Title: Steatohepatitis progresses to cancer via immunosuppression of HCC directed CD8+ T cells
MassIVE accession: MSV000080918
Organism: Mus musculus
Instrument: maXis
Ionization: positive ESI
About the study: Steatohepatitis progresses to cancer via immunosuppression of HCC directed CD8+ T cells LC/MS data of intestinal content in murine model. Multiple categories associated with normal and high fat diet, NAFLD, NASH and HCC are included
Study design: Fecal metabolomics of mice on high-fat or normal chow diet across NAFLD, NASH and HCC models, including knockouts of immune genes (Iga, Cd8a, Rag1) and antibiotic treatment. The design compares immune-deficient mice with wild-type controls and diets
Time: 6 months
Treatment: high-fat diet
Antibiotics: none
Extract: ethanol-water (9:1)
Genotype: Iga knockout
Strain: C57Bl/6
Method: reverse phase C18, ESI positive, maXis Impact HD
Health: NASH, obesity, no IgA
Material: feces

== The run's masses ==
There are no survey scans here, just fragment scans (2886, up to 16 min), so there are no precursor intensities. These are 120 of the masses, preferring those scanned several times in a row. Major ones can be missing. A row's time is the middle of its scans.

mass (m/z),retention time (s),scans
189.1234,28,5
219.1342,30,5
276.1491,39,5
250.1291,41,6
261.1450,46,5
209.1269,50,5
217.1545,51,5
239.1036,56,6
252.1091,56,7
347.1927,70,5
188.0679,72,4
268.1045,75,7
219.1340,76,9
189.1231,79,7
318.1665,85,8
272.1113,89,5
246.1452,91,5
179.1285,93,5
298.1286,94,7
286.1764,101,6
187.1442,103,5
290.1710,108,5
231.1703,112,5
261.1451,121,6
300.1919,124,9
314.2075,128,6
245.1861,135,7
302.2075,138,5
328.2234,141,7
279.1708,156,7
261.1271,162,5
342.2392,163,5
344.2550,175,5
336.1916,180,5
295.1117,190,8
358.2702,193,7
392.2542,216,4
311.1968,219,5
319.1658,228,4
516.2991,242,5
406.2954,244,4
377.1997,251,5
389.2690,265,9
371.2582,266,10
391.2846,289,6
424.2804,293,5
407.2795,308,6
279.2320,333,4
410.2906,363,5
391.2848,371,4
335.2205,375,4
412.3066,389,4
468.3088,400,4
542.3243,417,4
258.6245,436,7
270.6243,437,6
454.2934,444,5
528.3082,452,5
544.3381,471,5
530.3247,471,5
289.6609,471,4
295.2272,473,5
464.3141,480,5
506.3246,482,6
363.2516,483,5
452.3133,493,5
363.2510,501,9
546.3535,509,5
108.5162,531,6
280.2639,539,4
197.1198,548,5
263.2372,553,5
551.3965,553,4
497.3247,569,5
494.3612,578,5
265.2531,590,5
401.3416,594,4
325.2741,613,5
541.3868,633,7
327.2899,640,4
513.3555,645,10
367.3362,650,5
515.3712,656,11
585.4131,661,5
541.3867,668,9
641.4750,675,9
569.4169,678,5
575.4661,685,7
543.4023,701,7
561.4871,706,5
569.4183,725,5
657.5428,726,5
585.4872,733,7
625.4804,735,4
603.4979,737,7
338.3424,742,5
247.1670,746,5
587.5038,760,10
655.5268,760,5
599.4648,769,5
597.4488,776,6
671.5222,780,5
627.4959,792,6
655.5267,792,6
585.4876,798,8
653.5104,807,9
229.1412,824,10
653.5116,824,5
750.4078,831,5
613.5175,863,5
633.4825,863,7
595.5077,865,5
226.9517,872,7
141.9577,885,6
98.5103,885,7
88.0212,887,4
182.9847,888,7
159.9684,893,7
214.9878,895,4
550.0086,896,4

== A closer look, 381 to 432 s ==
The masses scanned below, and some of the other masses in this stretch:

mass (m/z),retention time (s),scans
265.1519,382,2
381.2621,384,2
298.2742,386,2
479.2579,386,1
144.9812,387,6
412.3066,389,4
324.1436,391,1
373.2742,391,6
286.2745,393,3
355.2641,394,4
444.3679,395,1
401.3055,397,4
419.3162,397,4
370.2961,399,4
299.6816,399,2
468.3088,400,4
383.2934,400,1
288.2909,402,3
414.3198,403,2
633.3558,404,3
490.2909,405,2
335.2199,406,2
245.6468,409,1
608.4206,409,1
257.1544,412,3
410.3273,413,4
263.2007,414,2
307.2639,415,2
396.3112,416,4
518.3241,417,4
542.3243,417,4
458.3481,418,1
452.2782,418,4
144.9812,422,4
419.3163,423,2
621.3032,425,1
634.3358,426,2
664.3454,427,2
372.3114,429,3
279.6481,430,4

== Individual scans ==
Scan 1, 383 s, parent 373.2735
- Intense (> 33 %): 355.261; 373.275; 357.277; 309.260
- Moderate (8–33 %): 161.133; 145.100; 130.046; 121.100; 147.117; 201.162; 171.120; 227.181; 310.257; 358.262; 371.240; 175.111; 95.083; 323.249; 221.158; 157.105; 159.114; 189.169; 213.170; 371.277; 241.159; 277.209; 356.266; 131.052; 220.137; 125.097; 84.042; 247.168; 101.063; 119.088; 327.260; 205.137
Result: Mass differences fit H2O to 355.261. Fragments with one fitting formula: 145.100 C11H13+, 121.100 C9H13+. Formula: undetermined. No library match.

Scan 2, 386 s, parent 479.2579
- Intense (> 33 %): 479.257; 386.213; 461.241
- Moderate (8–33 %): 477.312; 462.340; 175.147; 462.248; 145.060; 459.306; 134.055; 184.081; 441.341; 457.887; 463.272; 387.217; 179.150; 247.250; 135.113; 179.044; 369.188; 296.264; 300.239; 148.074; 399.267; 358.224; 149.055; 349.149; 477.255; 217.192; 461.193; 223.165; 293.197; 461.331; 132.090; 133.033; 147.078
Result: Best ion formula, uncertain: C25H39N2O5S+. This scan alone may not settle the call.

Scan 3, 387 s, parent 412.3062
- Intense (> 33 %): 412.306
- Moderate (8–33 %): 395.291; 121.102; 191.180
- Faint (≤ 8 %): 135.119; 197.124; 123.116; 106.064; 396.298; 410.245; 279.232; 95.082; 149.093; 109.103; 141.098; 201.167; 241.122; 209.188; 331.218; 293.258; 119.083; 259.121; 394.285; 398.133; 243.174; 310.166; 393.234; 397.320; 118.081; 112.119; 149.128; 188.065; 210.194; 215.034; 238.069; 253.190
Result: Best ion formula, uncertain: C23H42NO5+. This scan alone may not settle the call.

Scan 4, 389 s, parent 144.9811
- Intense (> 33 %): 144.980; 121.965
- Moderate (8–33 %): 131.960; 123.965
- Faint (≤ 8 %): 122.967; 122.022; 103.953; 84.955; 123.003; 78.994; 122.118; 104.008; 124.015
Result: Reads as inorganic or metal-containing ion. Estimated probability 0.80.

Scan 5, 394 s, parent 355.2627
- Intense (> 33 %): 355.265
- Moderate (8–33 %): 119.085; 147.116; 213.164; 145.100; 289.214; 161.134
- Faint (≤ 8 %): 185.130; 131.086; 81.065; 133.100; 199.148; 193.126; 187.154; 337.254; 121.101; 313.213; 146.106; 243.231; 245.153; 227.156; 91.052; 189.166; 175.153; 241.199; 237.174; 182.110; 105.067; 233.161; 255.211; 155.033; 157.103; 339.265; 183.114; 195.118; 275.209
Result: Mass differences fit C3H6 to 313.213. Fragments with one fitting formula: 147.116 C11H15+, 133.100 C10H13+, 119.085 C9H11+. Formula: undetermined. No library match.

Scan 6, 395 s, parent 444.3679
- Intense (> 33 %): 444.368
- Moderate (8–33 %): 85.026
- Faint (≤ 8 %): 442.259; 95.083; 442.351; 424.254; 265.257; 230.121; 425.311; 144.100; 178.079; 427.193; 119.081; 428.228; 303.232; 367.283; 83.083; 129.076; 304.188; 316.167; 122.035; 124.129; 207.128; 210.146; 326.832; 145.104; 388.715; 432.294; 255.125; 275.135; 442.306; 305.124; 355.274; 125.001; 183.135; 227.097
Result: Ion formula C25H50NO5+; adduct and structure open. This scan alone may not settle the call.

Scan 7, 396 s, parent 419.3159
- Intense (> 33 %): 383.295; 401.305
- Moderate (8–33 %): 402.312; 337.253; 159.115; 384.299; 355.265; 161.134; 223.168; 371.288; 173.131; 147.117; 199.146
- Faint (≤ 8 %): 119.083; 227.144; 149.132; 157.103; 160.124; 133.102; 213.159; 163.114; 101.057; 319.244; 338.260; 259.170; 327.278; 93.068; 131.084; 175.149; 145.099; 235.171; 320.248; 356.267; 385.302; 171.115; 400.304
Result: Ion formula C26H43O4+; adduct and structure open. This scan alone may not settle the call.

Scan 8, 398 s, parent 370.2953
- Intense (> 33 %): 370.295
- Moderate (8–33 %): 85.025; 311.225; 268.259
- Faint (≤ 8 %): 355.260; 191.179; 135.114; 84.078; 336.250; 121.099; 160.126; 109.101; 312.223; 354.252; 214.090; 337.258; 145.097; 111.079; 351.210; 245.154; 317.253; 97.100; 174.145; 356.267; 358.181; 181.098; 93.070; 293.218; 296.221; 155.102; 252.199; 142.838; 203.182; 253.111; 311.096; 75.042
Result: Ion formula C21H40NO4+; adduct and structure open. This scan alone may not settle the call.

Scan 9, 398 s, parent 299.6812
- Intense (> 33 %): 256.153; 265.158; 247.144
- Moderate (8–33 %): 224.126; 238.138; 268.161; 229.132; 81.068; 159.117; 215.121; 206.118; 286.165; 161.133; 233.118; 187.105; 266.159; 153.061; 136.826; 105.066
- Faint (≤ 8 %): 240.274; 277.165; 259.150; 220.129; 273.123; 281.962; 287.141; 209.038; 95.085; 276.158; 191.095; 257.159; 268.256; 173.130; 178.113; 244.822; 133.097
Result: Fragments with one fitting formula: 95.085 C7H11+. Formula: undetermined. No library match.

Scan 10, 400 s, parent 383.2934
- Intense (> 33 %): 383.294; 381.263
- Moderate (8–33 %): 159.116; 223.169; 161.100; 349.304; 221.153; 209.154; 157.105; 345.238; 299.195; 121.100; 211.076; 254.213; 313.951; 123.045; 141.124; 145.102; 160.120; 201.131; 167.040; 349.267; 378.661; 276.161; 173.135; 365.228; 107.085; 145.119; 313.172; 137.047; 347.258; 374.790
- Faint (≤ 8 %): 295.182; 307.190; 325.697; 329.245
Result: Best ion formula, uncertain: C26H39O2+. This scan alone may not settle the call.

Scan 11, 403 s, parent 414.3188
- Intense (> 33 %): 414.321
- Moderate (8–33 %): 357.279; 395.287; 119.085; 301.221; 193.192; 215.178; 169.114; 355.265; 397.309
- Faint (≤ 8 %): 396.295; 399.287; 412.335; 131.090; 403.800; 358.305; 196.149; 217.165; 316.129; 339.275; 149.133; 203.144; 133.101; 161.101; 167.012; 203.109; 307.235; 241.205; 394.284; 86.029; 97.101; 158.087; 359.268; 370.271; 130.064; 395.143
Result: Fragments with one fitting formula: 119.085 C9H11+, 97.101 C7H13+. Formula: undetermined. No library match.

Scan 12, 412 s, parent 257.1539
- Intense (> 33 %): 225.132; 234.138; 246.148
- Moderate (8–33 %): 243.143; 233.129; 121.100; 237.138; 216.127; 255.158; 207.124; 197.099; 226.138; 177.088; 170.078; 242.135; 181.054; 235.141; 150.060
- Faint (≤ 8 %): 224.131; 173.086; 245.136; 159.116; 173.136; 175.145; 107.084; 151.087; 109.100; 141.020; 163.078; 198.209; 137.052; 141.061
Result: Fragments with one fitting formula: 159.116 C12H15+, 109.100 C8H13+. Formula: undetermined. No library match.

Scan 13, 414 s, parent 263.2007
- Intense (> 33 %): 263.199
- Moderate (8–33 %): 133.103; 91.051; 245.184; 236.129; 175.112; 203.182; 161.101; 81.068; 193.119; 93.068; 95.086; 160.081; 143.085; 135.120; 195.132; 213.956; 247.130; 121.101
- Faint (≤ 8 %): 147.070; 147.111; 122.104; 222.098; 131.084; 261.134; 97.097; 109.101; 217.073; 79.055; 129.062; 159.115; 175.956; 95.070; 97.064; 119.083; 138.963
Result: Best ion formula, uncertain: C17H27O2+. Some main peaks are unassigned, so the spectrum may be mixed.

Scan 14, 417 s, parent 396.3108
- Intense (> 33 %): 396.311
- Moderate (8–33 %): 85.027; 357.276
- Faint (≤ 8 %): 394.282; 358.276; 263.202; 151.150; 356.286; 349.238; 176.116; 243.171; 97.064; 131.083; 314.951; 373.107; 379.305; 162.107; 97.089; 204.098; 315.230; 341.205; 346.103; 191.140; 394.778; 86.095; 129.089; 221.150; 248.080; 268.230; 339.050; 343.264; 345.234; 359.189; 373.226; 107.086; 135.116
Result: Best ion formula, uncertain: C23H42NO4+. This scan alone may not settle the call.

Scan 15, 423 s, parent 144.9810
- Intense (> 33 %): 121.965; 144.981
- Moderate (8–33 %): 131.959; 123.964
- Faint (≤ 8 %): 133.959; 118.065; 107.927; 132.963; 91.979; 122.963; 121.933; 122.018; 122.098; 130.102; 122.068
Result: Reads as inorganic or metal-containing ion. Estimated probability 0.80.

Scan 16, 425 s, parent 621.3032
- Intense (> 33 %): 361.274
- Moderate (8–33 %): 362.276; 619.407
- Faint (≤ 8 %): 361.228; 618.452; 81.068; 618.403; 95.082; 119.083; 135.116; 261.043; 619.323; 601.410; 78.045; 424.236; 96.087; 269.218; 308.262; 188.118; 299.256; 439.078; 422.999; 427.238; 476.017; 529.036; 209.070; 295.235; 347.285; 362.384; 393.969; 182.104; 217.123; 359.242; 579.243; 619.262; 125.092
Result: Ion formula C29H50O12P+; adduct and structure open. This scan alone may not settle the call.

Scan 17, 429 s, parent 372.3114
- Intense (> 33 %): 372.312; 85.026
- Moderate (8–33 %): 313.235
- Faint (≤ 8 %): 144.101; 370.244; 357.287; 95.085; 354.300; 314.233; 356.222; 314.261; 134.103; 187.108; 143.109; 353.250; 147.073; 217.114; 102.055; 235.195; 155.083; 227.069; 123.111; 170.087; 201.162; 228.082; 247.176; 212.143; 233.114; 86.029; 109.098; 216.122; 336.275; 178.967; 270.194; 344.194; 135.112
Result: Mass differences fit C3H9N to 313.235. Fragments with one fitting formula: 144.101 C7H14NO2+, 95.085 C7H11+. Formula: undetermined. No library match.

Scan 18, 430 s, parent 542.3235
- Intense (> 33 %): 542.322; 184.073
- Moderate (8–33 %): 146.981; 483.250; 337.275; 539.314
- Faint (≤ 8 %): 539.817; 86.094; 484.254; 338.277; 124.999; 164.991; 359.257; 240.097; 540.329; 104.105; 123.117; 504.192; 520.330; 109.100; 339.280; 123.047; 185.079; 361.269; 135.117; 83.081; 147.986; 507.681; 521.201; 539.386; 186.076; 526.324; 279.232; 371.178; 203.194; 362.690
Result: Best ion formula, uncertain: C26H50NNaO7P+. Estimated probability 0.87. Class: Glycerophospholipids.
Peaks: 146.981 C2H5NaO4P+ | 164.991 C2H7NaO5P+ | 337.275 C24H35N+• | 359.257 C23H35O3+ | 542.322 precursor

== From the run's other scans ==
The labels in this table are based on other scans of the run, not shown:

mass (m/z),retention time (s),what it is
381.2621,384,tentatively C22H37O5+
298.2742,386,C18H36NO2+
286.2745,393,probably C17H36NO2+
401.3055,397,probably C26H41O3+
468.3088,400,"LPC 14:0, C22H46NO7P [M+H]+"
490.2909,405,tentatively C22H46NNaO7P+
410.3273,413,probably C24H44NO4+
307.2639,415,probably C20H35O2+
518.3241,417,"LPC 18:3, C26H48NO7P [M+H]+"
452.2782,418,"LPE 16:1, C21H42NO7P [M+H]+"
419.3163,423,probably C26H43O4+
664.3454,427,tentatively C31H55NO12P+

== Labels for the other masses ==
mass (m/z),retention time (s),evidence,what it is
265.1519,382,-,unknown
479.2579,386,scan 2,tentatively C25H39N2O5S+
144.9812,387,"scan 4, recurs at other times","probably an inorganic or metal-containing ion (perhaps background, or a peak's tail)"
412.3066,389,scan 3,tentatively C23H42NO5+
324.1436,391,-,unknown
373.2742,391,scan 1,unknown
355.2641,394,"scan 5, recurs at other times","unknown (perhaps background, or a peak's tail)"
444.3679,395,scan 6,probably C25H50NO5+
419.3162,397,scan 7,probably C26H43O4+
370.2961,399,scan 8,probably C21H40NO4+
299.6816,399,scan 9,unknown
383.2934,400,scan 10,tentatively C26H39O2+
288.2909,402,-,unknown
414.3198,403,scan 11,unknown
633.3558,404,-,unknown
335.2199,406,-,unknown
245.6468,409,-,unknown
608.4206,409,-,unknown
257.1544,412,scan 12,unknown
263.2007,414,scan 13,tentatively C17H27O2+ (the spectrum may be mixed)
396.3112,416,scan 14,tentatively C23H42NO4+
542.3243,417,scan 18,tentatively C26H50NNaO7P+
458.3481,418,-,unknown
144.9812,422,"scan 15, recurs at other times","probably an inorganic or metal-containing ion (perhaps background, or a peak's tail)"
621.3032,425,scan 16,probably C29H50O12P+
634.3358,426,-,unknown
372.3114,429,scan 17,unknown
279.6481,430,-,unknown